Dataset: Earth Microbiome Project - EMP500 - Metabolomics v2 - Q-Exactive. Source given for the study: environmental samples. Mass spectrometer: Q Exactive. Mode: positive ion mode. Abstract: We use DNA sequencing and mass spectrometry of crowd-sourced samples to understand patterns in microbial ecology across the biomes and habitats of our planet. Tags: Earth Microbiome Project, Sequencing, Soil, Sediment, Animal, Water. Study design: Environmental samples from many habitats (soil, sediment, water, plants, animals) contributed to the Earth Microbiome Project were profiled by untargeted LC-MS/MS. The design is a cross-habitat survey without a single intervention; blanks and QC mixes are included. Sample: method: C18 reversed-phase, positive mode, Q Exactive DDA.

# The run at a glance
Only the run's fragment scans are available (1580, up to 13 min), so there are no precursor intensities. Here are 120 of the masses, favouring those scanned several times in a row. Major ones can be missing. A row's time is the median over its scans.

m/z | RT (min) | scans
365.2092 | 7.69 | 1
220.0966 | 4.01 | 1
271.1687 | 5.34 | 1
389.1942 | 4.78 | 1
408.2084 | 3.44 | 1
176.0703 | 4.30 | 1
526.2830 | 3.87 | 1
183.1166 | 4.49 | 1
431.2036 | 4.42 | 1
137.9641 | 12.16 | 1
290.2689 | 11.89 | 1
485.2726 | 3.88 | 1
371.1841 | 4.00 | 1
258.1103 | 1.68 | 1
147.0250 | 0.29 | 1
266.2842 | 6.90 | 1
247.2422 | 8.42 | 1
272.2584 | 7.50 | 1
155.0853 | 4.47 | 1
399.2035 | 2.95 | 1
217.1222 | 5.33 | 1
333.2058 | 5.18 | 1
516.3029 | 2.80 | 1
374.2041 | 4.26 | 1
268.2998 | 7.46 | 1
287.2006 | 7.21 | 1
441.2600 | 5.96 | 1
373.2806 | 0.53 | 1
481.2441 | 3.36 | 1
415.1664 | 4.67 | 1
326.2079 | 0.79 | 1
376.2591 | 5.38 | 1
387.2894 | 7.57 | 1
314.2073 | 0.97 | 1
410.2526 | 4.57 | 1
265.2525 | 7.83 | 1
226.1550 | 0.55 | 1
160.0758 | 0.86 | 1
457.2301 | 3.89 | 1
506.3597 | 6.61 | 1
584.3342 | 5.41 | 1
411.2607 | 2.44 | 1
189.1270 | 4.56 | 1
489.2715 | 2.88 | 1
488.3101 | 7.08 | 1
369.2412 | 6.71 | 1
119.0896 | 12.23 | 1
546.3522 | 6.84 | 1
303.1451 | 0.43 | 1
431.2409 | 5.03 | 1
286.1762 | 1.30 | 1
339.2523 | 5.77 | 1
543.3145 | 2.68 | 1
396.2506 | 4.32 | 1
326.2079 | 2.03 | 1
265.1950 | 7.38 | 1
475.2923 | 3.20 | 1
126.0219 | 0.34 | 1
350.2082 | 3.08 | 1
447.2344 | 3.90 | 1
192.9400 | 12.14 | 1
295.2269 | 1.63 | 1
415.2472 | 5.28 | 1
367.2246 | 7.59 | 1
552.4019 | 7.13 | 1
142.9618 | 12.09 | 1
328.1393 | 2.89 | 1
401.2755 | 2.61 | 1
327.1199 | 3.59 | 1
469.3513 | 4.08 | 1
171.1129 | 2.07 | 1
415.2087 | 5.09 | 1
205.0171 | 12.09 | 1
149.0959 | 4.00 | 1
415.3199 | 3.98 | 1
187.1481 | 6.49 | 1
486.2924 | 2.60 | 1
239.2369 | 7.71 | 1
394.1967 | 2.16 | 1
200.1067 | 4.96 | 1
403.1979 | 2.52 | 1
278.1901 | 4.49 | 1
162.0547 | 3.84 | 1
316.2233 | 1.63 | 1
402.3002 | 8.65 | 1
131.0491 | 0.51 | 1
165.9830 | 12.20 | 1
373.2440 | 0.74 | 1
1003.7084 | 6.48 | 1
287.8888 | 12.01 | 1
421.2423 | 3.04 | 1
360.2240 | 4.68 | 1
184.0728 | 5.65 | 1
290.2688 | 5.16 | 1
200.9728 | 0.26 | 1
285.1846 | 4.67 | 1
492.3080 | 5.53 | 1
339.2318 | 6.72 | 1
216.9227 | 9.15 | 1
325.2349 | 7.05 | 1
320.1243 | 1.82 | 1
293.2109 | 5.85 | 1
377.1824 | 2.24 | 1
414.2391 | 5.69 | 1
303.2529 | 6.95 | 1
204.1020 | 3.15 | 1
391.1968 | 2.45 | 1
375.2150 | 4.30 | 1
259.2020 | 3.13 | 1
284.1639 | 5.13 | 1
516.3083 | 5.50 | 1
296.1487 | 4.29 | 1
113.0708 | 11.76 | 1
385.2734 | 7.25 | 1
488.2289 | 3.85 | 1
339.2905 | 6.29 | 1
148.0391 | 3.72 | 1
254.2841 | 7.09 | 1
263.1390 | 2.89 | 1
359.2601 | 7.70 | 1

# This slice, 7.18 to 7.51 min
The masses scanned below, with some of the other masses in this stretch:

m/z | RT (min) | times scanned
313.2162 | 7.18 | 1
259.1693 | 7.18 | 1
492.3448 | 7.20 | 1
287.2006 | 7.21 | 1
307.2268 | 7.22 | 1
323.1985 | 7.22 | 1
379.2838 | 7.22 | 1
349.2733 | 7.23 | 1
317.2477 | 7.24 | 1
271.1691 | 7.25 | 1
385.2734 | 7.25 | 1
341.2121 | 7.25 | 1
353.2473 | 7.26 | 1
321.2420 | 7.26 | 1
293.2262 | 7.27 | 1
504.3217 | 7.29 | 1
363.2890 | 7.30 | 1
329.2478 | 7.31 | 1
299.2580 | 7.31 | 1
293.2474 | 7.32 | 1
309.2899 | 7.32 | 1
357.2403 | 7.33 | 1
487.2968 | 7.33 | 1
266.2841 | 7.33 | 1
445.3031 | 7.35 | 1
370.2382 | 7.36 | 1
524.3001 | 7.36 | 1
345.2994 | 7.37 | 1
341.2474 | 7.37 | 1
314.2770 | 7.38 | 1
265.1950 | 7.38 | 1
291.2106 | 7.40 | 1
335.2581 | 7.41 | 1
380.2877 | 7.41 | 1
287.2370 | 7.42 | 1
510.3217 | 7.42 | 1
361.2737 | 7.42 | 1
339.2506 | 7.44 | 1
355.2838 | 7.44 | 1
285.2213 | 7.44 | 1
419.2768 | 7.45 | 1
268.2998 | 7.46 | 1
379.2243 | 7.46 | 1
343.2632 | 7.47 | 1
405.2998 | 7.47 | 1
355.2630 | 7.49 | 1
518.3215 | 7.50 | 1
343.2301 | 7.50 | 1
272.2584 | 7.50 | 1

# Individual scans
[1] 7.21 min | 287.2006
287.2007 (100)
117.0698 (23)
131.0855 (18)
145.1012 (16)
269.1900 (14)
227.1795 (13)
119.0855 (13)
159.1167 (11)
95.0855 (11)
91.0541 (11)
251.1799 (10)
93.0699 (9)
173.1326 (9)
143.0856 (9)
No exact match. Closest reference: FA 20:5;O ([M+H-H2O]+ 301.2162), shifted by -14.0157 (-CH2). That gives C19H27O2+. The link is tentative.
Annotated peaks: 91.0541: C7H7+ loss of C12H20O2 | 93.0699: C7H9+ loss of C12H18O2 | 95.0855: C7H11+ loss of C12H16O2 | 117.0698: C9H9+ loss of C10H18O2 | 119.0855: C9H11+ loss of C10H16O2 | 131.0855: C10H11+ loss of C9H16O2 | 143.0856: C11H11+ loss of C8H16O2 | 145.1012: C11H13+ loss of C8H14O2 | 159.1167: C12H15+ loss of C7H12O2 | 173.1326: C13H17+ loss of C6H10O2 | 227.1795: C17H23+ loss of C2H4O2 | 251.1799: C19H23+ loss of 2 H2O | 269.1900: C19H25O+ loss of H2O | 287.2007: precursor

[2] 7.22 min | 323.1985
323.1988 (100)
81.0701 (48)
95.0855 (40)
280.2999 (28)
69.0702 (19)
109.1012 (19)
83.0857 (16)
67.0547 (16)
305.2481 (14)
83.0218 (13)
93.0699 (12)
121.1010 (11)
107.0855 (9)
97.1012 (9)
Best ion formula, uncertain: C20H28NaO2+. (p = 0.66).
Annotated peaks: 67.0547: C5H7+ | 69.0702: C5H9+ | 81.0701: C6H9+ | 83.0857: C6H11+ | 93.0699: C7H9+ | 95.0855: C7H11+ | 97.1012: C7H13+ | 107.0855: C8H11+ | 109.1012: C8H13+ | 121.1010: C9H13+ | 323.1988: precursor

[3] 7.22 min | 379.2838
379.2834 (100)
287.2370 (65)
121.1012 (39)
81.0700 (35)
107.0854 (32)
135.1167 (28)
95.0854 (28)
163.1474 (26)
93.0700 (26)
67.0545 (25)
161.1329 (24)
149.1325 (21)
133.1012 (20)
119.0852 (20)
Ion C23H39O4+, likely [M+H]+ of C23H38O4; structure open. (p = 0.96). Class: Glycerolipids.
Annotated peaks: 67.0545: C5H7+ | 81.0700: C6H9+ | 93.0700: C7H9+ | 95.0854: C7H11+ | 107.0854: C8H11+ | 119.0852: C9H11+ | 121.1012: C9H13+ | 133.1012: C10H13+ | 135.1167: C10H15+ | 149.1325: C11H17+ | 161.1329: C12H17+ | 163.1474: C12H19+ | 287.2370: C20H31O+ loss of C3H8O3 | 379.2834: precursor

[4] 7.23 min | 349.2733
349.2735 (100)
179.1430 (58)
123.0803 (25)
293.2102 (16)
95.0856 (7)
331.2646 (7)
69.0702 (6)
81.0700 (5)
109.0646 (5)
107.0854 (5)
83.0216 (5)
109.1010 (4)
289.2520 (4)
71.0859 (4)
The ion is C22H37O3+. (p = 0.99).
Annotated peaks: 69.0702: C5H9+ | 71.0859: C5H11+ | 81.0700: C6H9+ | 95.0856: C7H11+ | 107.0854: C8H11+ | 109.0646: C7H9O+ | 109.1010: C8H13+ | 123.0803: C8H11O+ | 179.1430: C12H19O+ loss of C10H18O2 | 289.2520: C20H33O+ loss of C2H4O2 | 293.2102: C18H29O3+ loss of C4H8 | 349.2735: precursor

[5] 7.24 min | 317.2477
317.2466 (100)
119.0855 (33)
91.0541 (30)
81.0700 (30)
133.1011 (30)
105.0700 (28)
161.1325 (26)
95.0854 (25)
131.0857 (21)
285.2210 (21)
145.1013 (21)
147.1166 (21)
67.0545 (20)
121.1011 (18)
Tentatively the lipid FA 20:5 methyl ester (C21H32O2, [M+H]+). (p = 0.58).
Annotated peaks: 67.0545: C5H7+ | 81.0700: C6H9+ | 91.0541: C7H7+ | 95.0854: C7H11+ | 105.0700: C8H9+ | 119.0855: C9H11+ loss of C12H22O2 | 121.1011: C9H13+ loss of C12H20O2 | 131.0857: C10H11+ loss of C11H22O2 | 133.1011: C10H13+ loss of C11H20O2 | 145.1013: C11H13+ loss of C10H20O2 | 147.1166: C11H15+ loss of C10H18O2 | 161.1325: C12H17+ loss of C9H16O2 | 285.2210: C20H29O+ loss of CH4O | 317.2466: precursor

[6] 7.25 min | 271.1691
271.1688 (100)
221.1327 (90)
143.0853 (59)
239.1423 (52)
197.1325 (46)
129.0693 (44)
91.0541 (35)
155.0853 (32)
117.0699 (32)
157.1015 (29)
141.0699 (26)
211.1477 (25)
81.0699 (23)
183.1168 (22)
The ion is C18H23O2+. (p = 0.99).
Annotated peaks: 81.0699: C6H9+ loss of C12H14O2 | 91.0541: C7H7+ loss of C11H16O2 | 117.0699: C9H9+ loss of C9H14O2 | 129.0693: C10H9+ loss of C8H14O2 | 141.0699: C11H9+ loss of C7H14O2 | 143.0853: C11H11+ loss of C7H12O2 | 155.0853: C12H11+ loss of C6H12O2 | 157.1015: C12H13+ loss of C6H10O2 | 183.1168: C14H15+ loss of C4H8O2 | 197.1325: C15H17+ loss of C3H6O2 | 211.1477: C16H19+ loss of C2H4O2 | 221.1327: C17H17+ | 239.1423: C17H19O+ loss of CH4O | 271.1688: precursor

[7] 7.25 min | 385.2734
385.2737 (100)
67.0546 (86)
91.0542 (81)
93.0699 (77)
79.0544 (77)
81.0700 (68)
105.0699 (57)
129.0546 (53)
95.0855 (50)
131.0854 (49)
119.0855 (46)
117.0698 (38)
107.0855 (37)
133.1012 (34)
The ion is C25H37O3+. (p = 0.99).
Annotated peaks: 67.0546: C5H7+ | 79.0544: C6H7+ | 81.0700: C6H9+ | 91.0542: C7H7+ | 93.0699: C7H9+ | 95.0855: C7H11+ | 105.0699: C8H9+ | 107.0855: C8H11+ | 117.0698: C9H9+ | 119.0855: C9H11+ | 129.0546: C6H9O3+ | 131.0854: C10H11+ | 133.1012: C10H13+ | 385.2737: precursor

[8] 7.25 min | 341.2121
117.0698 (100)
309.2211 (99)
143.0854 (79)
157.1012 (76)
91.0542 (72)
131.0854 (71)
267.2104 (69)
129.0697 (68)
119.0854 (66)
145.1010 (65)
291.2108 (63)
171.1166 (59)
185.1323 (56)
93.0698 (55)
The ion is C22H29O3+. (p = 1.00).
Chance of each structure for C22H30O4 [M+H-H2O]+: Canrenoic acid, CC12CCC(=O)C=C1C=CC1C2CCC2(C)C1CCC2(O)CCC(=O)O 15% | none of these 85%
Annotated peaks: 91.0542: C7H7+ | 93.0698: C7H9+ | 117.0698: C9H9+ | 119.0854: C9H11+ | 129.0697: C10H9+ | 131.0854: C10H11+ | 143.0854: C11H11+ loss of C11H18O3 | 145.1010: C11H13+ loss of C11H16O3 | 157.1012: C12H13+ loss of C10H16O3 | 171.1166: C13H15+ loss of C9H14O3 | 185.1323: C14H17+ loss of C8H12O3 | 267.2104: C20H27+ loss of C2H2O3

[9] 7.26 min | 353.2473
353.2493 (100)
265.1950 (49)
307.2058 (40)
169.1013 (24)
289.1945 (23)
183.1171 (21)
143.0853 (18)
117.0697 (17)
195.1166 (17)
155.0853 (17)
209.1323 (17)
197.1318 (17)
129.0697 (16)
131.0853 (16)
The ion is C24H33O2+. (p = 0.99).
Annotated peaks: 117.0697: C9H9+ | 129.0697: C10H9+ | 131.0853: C10H11+ | 143.0853: C11H11+ | 155.0853: C12H11+ loss of C12H22O2 | 169.1013: C13H13+ loss of C11H20O2 | 183.1171: C14H15+ loss of C10H18O2 | 195.1166: C15H15+ loss of C9H18O2 | 197.1318: C15H17+ loss of C9H16O2 | 209.1323: C16H17+ loss of C8H16O2 | 265.1950: C20H25+ loss of C4H8O2 | 289.1945: C22H25+ | 307.2058: C22H27O+ loss of C2H6O | 353.2493: precursor

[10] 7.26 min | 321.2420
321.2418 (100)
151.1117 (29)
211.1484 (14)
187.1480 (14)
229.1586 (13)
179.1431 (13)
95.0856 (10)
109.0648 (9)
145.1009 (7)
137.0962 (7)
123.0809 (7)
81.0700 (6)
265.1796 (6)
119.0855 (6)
The ion is C20H33O3+. (p = 1.00).
Annotated peaks: 81.0700: C6H9+ | 95.0856: C7H11+ | 109.0648: C7H9O+ | 119.0855: C9H11+ | 123.0809: C8H11O+ loss of C12H22O2 | 137.0962: C9H13O+ loss of C11H20O2 | 145.1009: C11H13+ loss of C9H20O3 | 151.1117: C10H15O+ loss of C10H18O2 | 179.1431: C12H19O+ loss of C8H14O2 | 187.1480: C14H19+ loss of C6H14O3 | 265.1796: C16H25O3+ loss of C4H8 | 321.2418: precursor

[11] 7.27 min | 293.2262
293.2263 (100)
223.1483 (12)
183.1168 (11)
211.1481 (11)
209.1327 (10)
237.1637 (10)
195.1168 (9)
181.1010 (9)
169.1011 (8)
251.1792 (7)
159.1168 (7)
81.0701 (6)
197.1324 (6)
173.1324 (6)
The ion is C22H29+. This ion alone may not settle the call. (p = 0.97).
Annotated peaks: 81.0701: C6H9+ | 159.1168: C12H15+ loss of C10H14 | 169.1011: C13H13+ loss of C9H16 | 173.1324: C13H17+ loss of C9H12 | 181.1010: C14H13+ loss of C8H16 | 183.1168: C14H15+ loss of C8H14 | 195.1168: C15H15+ loss of C7H14 | 197.1324: C15H17+ loss of C7H12 | 209.1327: C16H17+ loss of C6H12 | 211.1481: C16H19+ loss of C6H10 | 223.1483: C17H19+ loss of C5H10 | 237.1637: C18H21+ loss of C4H8 | 251.1792: C19H23+ loss of C3H6 | 293.2263: precursor

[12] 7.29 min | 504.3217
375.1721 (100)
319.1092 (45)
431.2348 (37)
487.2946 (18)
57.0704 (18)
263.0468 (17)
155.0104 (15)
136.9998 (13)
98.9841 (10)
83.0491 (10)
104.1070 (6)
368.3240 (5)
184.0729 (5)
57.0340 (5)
[M+NH4]+ of C29H43O4P; best candidate, uncertain: CC(C)(C)c1cc2c(c(C(C)(C)C)c1)OP(=O)(O)Oc1c(cc(C(C)(C)C)cc1C(C)(C)C)C2. (p = 0.60).
Chance of each structure for C29H43O4P [M+NH4]+: CC(C)(C)c1cc2c(c(C(C)(C)C)c1)OP(=O)(O)Oc1c(cc(C(C)(C)C)cc1C(C)(C)C)C2 60% | none of these 40%
Annotated peaks: 57.0340: C3H5O+ | 57.0704: C4H9+ | 83.0491: C5H7O+ | 98.9841: H4O4P+ | 136.9998: C3H6O4P+ | 184.0729: C5H15NO4P+ | 263.0468: C13H12O4P+ | 319.1092: C17H20O4P+ loss of C12H27N | 375.1721: C21H28O4P+ loss of C8H19N | 431.2348: C25H36O4P+ loss of C4H11N

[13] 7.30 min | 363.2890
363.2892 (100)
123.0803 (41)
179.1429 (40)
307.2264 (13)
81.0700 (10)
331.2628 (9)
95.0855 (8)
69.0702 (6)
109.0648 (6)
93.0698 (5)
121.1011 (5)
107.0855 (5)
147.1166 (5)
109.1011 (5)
The ion is C23H39O3+. (p = 1.00). Class: Fatty Acyls.
Annotated peaks: 69.0702: C5H9+ | 81.0700: C6H9+ | 93.0698: C7H9+ | 95.0855: C7H11+ | 107.0855: C8H11+ | 109.0648: C7H9O+ | 109.1011: C8H13+ | 121.1011: C9H13+ | 123.0803: C8H11O+ | 147.1166: C11H15+ | 179.1429: C12H19O+ loss of C11H20O2 | 307.2264: C19H31O3+ loss of C4H8 | 331.2628: C22H35O2+ loss of CH4O | 363.2892: precursor

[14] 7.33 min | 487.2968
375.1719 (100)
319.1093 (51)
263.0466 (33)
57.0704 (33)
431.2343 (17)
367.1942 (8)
Comes out with scan 12, and the two masses fit one molecule, C29H43O4P, as [M+NH4]+ there and [M+H]+ here. [M+H]+ of C29H43O4P; best candidate, uncertain: CC(C)(C)c1cc2c(c(C(C)(C)C)c1)OP(=O)(O)Oc1c(cc(C(C)(C)C)cc1C(C)(C)C)C2. (p = 0.53). Class: Organic phosphoric acids and derivatives.
Chance of each structure for C29H43O4P [M+H]+: CC(C)(C)c1cc2c(c(C(C)(C)C)c1)OP(=O)(O)Oc1c(cc(C(C)(C)C)cc1C(C)(C)C)C2 53% | CC(C)(C)c1ccc2c(C(C)(C)C)c1Cc1c(C(C)(C)C)ccc(c1C(C)(C)C)OP(=O)(O)O2 4% | COP1(=O)Oc2c(cc(C(C)(C)C)cc2C(C)(C)C)-c2cc(C(C)(C)C)cc(C(C)(C)C)c2O1 4% | CC(C)(C)c1cc2c(c(C(C)(C)C)c1)Cc1c(cc(C(C)(C)C)cc1C(C)(C)C)OP(=O)(O)O2 4% | none of these 35%
Annotated peaks: 57.0704: C4H9+ | 263.0466: C13H12O4P+ | 319.1093: C17H20O4P+ loss of C12H24 | 375.1719: C21H28O4P+ loss of C8H16 | 431.2343: C25H36O4P+ loss of C4H8

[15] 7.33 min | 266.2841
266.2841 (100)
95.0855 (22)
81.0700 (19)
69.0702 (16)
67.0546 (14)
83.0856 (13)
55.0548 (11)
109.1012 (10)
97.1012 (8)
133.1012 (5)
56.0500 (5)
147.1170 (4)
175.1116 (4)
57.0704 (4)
The ion is C18H36N+. (p = 1.00).
Annotated peaks: 55.0548: C4H7+ | 56.0500: C3H6N+ | 57.0704: C4H9+ | 67.0546: C5H7+ loss of C13H29N | 69.0702: C5H9+ loss of C13H27N | 81.0700: C6H9+ loss of C12H27N | 83.0856: C6H11+ loss of C12H25N | 95.0855: C7H11+ loss of C11H25N | 97.1012: C7H13+ loss of C11H23N | 109.1012: C8H13+ loss of C10H23N | 266.2841: precursor

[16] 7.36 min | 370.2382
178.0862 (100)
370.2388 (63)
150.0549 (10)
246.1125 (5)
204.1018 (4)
Best ion formula, uncertain: C23H32NO3+. (p = 0.77).
Annotated peaks: 150.0549: C8H8NO2+ | 178.0862: C10H12NO2+ loss of C13H20O | 204.1018: C12H14NO2+ loss of C11H18O | 246.1125: C14H16NO3+ loss of C9H16 | 370.2388: precursor

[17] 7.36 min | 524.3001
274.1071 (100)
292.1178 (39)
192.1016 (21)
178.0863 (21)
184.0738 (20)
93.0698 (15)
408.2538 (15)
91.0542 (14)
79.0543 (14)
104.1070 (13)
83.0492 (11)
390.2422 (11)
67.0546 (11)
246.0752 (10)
Best ion formula, uncertain: C31H42NO6+. (p = 0.75).
Annotated peaks: 67.0546: C5H7+ | 79.0543: C6H7+ | 83.0492: C5H7O+ | 91.0542: C7H7+ | 93.0698: C7H9+ | 104.1070: C5H14NO+ | 178.0863: C10H12NO2+ | 192.1016: C11H14NO2+ | 246.0752: C13H12NO4+ | 274.1071: C15H16NO4+ | 292.1178: C15H18NO5+ | 390.2422: C26H32NO2+ loss of C5H10O4 | 408.2538: C26H34NO3+ loss of C5H8O3

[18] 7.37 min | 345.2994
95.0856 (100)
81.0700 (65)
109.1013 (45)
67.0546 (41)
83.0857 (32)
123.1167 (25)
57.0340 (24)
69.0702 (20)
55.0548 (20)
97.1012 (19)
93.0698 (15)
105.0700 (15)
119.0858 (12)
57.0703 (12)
Ion C20H41O4+, likely [M+H]+ of C20H40O4; structure open. (p = 0.94). Class: Glycerolipids.
Chance of each structure for C20H40O4 [M+H]+: 3-[(Z)-2-methoxyhexadec-4-enoxy]propane-1,2-diol, CCCCCCCCCCCC=CCC(COCC(O)CO)OC 24% | none of these 76%
Annotated peaks: 55.0548: C4H7+ | 57.0340: C3H5O+ | 57.0703: C4H9+ | 67.0546: C5H7+ | 69.0702: C5H9+ | 81.0700: C6H9+ | 83.0857: C6H11+ | 93.0698: C7H9+ | 95.0856: C7H11+ | 97.1012: C7H13+ | 105.0700: C8H9+ | 109.1013: C8H13+ | 119.0858: C9H11+ | 123.1167: C9H15+

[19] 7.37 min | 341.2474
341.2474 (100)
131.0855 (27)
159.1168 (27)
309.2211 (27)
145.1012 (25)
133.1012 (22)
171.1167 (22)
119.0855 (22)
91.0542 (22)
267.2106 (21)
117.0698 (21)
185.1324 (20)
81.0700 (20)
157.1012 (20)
The ion is C23H33O2+. (p = 1.00).
Annotated peaks: 81.0700: C6H9+ | 91.0542: C7H7+ | 117.0698: C9H9+ | 119.0855: C9H11+ | 131.0855: C10H11+ | 133.1012: C10H13+ | 145.1012: C11H13+ loss of C12H20O2 | 157.1012: C12H13+ loss of C11H20O2 | 159.1168: C12H15+ loss of C11H18O2 | 171.1167: C13H15+ loss of C10H18O2 | 185.1324: C14H17+ loss of C9H16O2 | 267.2106: C20H27+ loss of C3H6O2 | 309.2211: C22H29O+ loss of CH4O | 341.2474: precursor

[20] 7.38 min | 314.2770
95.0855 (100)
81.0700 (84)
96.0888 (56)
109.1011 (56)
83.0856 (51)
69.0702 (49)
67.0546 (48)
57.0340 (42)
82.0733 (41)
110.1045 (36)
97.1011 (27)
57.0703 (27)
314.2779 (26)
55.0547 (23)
The ion is C19H37O3+. What was isolated is the M+1 isotope of that ion. (p = 0.97)

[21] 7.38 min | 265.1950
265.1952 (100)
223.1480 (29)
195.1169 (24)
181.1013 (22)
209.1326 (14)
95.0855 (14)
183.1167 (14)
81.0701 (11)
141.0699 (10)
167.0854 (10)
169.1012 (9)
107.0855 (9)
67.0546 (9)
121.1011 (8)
The ion is C20H25+. (p = 0.99).
Annotated peaks: 67.0546: C5H7+ loss of C15H18 | 81.0701: C6H9+ loss of C14H16 | 95.0855: C7H11+ loss of C13H14 | 107.0855: C8H11+ loss of C12H14 | 121.1011: C9H13+ loss of C11H12 | 141.0699: C11H9+ loss of C9H16 | 167.0854: C13H11+ loss of C7H14 | 169.1012: C13H13+ loss of C7H12 | 181.1013: C14H13+ loss of C6H12 | 183.1167: C14H15+ loss of C6H10 | 195.1169: C15H15+ loss of C5H10 | 209.1326: C16H17+ loss of C4H8 | 223.1480: C17H19+ loss of C3H6 | 265.1952: precursor

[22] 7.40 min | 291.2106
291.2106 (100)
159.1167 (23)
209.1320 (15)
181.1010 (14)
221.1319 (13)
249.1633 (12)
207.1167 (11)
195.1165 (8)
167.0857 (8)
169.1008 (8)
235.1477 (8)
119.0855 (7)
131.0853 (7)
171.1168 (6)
Best ion formula, uncertain: C22H27+. (p = 0.78).
Annotated peaks: 119.0855: C9H11+ loss of C13H16 | 131.0853: C10H11+ loss of C12H16 | 159.1167: C12H15+ loss of C10H12 | 167.0857: C13H11+ loss of C9H16 | 169.1008: C13H13+ loss of C9H14 | 171.1168: C13H15+ loss of C9H12 | 181.1010: C14H13+ loss of C8H14 | 195.1165: C15H15+ loss of C7H12 | 207.1167: C16H15+ loss of C6H12 | 209.1320: C16H17+ loss of C6H10 | 221.1319: C17H17+ loss of C5H10 | 235.1477: C18H19+ loss of C4H8 | 249.1633: C19H21+ loss of C3H6 | 291.2106: precursor

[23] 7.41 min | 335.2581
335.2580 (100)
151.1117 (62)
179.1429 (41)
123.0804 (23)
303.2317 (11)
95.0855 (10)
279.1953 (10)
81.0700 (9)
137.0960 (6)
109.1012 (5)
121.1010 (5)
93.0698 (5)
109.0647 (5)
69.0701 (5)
The ion is C21H35O3+. (p = 1.00).
Annotated peaks: 69.0701: C5H9+ | 81.0700: C6H9+ | 93.0698: C7H9+ | 95.0855: C7H11+ | 109.0647: C7H9O+ | 109.1012: C8H13+ | 121.1010: C9H13+ | 123.0804: C8H11O+ | 137.0960: C9H13O+ loss of C12H22O2 | 151.1117: C10H15O+ loss of C11H20O2 | 179.1429: C12H19O+ loss of C9H16O2 | 279.1953: C17H27O3+ loss of C4H8 | 303.2317: C20H31O2+ loss of CH4O | 335.2580: precursor

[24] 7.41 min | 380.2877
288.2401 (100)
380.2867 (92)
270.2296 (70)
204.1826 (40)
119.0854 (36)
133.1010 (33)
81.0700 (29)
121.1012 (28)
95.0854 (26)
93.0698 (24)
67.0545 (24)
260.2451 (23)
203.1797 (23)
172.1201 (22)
The ion is C23H39O4+. What was isolated is the M+1 isotope of that ion. (p = 0.98)

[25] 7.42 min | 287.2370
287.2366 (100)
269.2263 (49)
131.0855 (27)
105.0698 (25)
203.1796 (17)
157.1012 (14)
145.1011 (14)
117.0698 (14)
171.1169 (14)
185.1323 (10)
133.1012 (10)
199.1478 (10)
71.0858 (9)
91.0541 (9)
The ion is C20H31O+. (p = 1.00).
Annotated peaks: 71.0858: C5H11+ | 91.0541: C7H7+ loss of C13H24O | 105.0698: C8H9+ loss of C12H22O | 117.0698: C9H9+ loss of C11H22O | 131.0855: C10H11+ loss of C10H20O | 133.1012: C10H13+ loss of C10H18O | 145.1011: C11H13+ loss of C9H18O | 157.1012: C12H13+ loss of C8H18O | 171.1169: C13H15+ loss of C7H16O | 185.1323: C14H17+ loss of C6H14O | 199.1478: C15H19+ loss of C5H12O | 203.1796: C15H23+ loss of C5H8O | 269.2263: C20H29+ loss of H2O | 287.2366: precursor

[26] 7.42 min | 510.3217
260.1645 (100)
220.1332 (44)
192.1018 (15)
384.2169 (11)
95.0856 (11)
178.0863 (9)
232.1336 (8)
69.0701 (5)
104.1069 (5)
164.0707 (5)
Best ion formula, uncertain: C31H44NO5+. This scan alone may not settle the call. (p = 0.57).
Annotated peaks: 69.0701: C5H9+ | 95.0856: C7H11+ | 104.1069: C5H14NO+ | 164.0707: C9H10NO2+ | 178.0863: C10H12NO2+ | 192.1018: C11H14NO2+ | 220.1332: C13H18NO2+ | 232.1336: C14H18NO2+ | 260.1645: C16H22NO2+ | 384.2169: C23H30NO4+ loss of C8H14O

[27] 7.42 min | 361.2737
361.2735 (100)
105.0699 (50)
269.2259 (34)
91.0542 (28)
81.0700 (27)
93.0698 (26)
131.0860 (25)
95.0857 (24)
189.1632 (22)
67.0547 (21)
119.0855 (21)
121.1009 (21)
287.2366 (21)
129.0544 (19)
The ion is C23H37O3+. (p = 1.00).
Annotated peaks: 67.0547: C5H7+ | 81.0700: C6H9+ | 91.0542: C7H7+ | 93.0698: C7H9+ | 95.0857: C7H11+ | 105.0699: C8H9+ | 119.0855: C9H11+ | 121.1009: C9H13+ | 129.0544: C6H9O3+ | 131.0860: C10H11+ | 189.1632: C14H21+ loss of C9H16O3 | 269.2259: C20H29+ loss of C3H8O3 | 287.2366: C20H31O+ loss of C3H6O2 | 361.2735: precursor

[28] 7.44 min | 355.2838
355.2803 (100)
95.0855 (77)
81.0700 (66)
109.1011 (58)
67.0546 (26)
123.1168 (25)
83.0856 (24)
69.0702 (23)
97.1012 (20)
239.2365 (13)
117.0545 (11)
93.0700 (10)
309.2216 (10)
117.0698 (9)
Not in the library, but it fragments like MG 18:3 offset by +2.0157 = +H2. Formula C21H38O4, [M+H]+. The formula is firmer than the structure.
Annotated peaks: 67.0546: C5H7+ | 69.0702: C5H9+ | 81.0700: C6H9+ | 83.0856: C6H11+ | 93.0700: C7H9+ | 95.0855: C7H11+ | 97.1012: C7H13+ | 109.1011: C8H13+ | 117.0698: C9H9+ | 123.1168: C9H15+ | 355.2803: precursor

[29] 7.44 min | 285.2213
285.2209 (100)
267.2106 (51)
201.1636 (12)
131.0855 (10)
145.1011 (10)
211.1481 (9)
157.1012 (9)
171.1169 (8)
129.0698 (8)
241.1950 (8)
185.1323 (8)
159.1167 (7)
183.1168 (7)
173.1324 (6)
The ion is C20H29O+. (p = 1.00). Class: Fatty Acyls.
Annotated peaks: 129.0698: C10H9+ loss of C10H20O | 131.0855: C10H11+ loss of C10H18O | 145.1011: C11H13+ loss of C9H16O | 157.1012: C12H13+ loss of C8H16O | 159.1167: C12H15+ loss of C8H14O | 171.1169: C13H15+ loss of C7H14O | 173.1324: C13H17+ loss of C7H12O | 183.1168: C14H15+ loss of C6H14O | 185.1323: C14H17+ loss of C6H12O | 201.1636: C15H21+ loss of C5H8O | 211.1481: C16H19+ loss of C4H10O | 241.1950: C18H25+ loss of C2H4O | 267.2106: C20H27+ loss of H2O | 285.2209: precursor

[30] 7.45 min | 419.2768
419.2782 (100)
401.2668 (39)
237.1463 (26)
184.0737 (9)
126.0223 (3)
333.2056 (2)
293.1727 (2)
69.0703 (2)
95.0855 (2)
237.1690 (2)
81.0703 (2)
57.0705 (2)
Ion C23H40NaO5+, likely [M+Na]+ of C23H40O5; structure open. (p = 0.93).
Chance of each structure for C23H40O5 [M+Na]+: CCCCC(O)C(C)(C)C=CC1C(O)CC(=O)C1CCCCCCC(=O)OC 6% | CCC=C(C)CC(C)C(=O)C(C)C1(O)OC(C(C)C(=O)CC)C(C)C(O)C1C 3% | CCCCC(C)(O)CC=CC1CCC(=O)C1CCCCCCC(=O)C(O)OC 3% | none of these 88%
Annotated peaks: 57.0705: C4H9+ | 69.0703: C5H9+ | 81.0703: C6H9+ | 95.0855: C7H11+ | 237.1463: C12H22NaO3+ loss of C11H18O2 | 237.1690: C11H25O5+ loss of C12H15Na | 293.1727: C15H26NaO4+ loss of C8H14O | 401.2668: C23H38NaO4+ loss of H2O | 419.2782: precursor

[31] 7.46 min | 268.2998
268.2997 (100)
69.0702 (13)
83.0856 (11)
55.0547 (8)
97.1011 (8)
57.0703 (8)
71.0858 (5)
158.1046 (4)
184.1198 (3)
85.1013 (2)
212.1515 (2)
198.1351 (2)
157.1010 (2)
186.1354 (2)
The ion is C18H38N+. (p = 1.00).
Annotated peaks: 55.0547: C4H7+ | 57.0703: C4H9+ | 69.0702: C5H9+ loss of C13H29N | 71.0858: C5H11+ loss of C13H27N | 83.0856: C6H11+ loss of C12H27N | 85.1013: C6H13+ loss of C12H25N | 97.1011: C7H13+ loss of C11H25N | 268.2997: precursor

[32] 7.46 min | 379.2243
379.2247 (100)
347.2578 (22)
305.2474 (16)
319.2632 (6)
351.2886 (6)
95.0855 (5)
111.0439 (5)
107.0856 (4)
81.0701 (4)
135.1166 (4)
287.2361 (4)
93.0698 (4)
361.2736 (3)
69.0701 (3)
Small ions: 135.1166 C10H15+, 111.0439 C6H7O2+, 107.0856 C8H11+, 95.0855 C7H11+, 93.0698 C7H9+, 81.0701 C6H9+, 69.0701 C5H9+.

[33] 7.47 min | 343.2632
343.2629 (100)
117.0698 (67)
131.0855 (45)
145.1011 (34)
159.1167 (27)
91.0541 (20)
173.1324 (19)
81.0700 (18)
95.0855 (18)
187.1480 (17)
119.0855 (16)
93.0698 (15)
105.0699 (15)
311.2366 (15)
The ion is C23H35O2+. (p = 1.00).
Annotated peaks: 81.0700: C6H9+ | 91.0541: C7H7+ | 93.0698: C7H9+ | 95.0855: C7H11+ | 105.0699: C8H9+ | 117.0698: C9H9+ | 119.0855: C9H11+ | 131.0855: C10H11+ | 145.1011: C11H13+ loss of C12H22O2 | 159.1167: C12H15+ loss of C11H20O2 | 173.1324: C13H17+ loss of C10H18O2 | 187.1480: C14H19+ loss of C9H16O2 | 311.2366: C22H31O+ loss of CH4O | 343.2629: precursor

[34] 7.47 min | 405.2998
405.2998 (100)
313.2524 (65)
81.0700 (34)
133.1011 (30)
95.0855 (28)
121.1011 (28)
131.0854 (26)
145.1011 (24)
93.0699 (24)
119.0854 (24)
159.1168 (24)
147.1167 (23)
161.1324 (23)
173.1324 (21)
The ion is C25H41O4+. (p = 1.00).
Annotated peaks: 81.0700: C6H9+ | 93.0699: C7H9+ | 95.0855: C7H11+ | 119.0854: C9H11+ | 121.1011: C9H13+ | 131.0854: C10H11+ | 133.1011: C10H13+ | 145.1011: C11H13+ | 147.1167: C11H15+ | 159.1168: C12H15+ | 161.1324: C12H17+ | 173.1324: C13H17+ | 313.2524: C22H33O+ loss of C3H8O3 | 405.2998: precursor

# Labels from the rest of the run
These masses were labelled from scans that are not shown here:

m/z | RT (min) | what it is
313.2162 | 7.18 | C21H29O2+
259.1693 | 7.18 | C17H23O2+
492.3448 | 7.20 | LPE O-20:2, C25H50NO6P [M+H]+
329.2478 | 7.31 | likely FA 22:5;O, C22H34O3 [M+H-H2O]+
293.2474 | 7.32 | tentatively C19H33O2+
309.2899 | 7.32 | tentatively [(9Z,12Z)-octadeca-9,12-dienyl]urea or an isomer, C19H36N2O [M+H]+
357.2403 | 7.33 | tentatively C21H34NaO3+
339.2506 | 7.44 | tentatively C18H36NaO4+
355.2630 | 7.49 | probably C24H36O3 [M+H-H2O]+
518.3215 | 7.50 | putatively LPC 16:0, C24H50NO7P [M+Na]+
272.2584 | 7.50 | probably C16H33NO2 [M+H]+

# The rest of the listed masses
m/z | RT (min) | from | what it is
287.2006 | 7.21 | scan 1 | C19H27O2+
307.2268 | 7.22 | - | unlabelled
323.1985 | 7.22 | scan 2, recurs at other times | tentatively C20H28NaO2+ (perhaps background, or a peak's tail)
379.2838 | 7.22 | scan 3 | probably C23H38O4 [M+H]+
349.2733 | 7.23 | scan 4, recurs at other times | C22H37O3+ (perhaps background, or a peak's tail)
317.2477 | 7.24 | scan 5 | tentatively FA 20:5 methyl ester, C21H32O2 [M+H]+
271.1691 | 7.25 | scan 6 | C18H23O2+
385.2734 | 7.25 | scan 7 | C25H37O3+
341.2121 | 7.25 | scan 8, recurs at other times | C22H29O3+ (perhaps background, or a peak's tail)
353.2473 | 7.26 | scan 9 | C24H33O2+
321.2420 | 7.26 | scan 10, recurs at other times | C20H33O3+ (perhaps background, or a peak's tail)
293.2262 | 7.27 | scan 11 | probably C22H29+
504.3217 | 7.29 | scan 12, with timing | probably [M+NH4]+ of the molecule that gives 487.2968 (C29H43O4P), usually a lab contaminant
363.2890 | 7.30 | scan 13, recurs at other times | C23H39O3+ (perhaps background, or a peak's tail)
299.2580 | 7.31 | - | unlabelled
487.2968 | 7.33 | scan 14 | tentatively CC(C)(C)c1cc2c(c(C(C)(C)C)c1)OP(=O)(O)Oc1c(cc(C(C)(C)C)cc1C(C)(C)C)C2, C29H43O4P [M+H]+, usually a lab contaminant
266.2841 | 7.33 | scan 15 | C18H36N+
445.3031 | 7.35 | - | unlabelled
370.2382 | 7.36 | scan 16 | tentatively C23H32NO3+
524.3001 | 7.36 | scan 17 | tentatively C31H42NO6+
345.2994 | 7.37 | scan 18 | probably C20H40O4 [M+H]+
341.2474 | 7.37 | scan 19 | C23H33O2+
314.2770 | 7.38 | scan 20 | perhaps an isotope peak of C19H37O3+
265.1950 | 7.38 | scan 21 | C20H25+
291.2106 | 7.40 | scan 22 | tentatively C22H27+
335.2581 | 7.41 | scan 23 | C21H35O3+
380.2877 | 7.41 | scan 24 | perhaps an isotope peak of C23H39O4+
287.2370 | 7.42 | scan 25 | C20H31O+
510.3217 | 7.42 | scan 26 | tentatively C31H44NO5+
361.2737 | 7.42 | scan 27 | C23H37O3+
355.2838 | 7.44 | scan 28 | probably C21H38O4 [M+H]+
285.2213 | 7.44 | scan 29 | C20H29O+
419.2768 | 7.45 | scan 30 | probably C23H40O5 [M+Na]+
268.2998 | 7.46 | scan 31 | C18H38N+
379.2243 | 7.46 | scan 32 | unlabelled
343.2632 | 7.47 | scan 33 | C23H35O2+
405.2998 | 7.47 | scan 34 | C25H41O4+
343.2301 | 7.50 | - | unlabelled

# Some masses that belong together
- At 7.33 min, 2 masses probably come from one molecule, tentatively CC(C)(C)c1cc2c(c(C(C)(C)C)c1)OP(=O)(O)Oc1c(cc(C(C)(C)C)cc1C(C)(C)C)C2 (C29H43O4P), usually a lab contaminant: 487.2968 [M+H]+ and 504.3217 [M+NH4]+.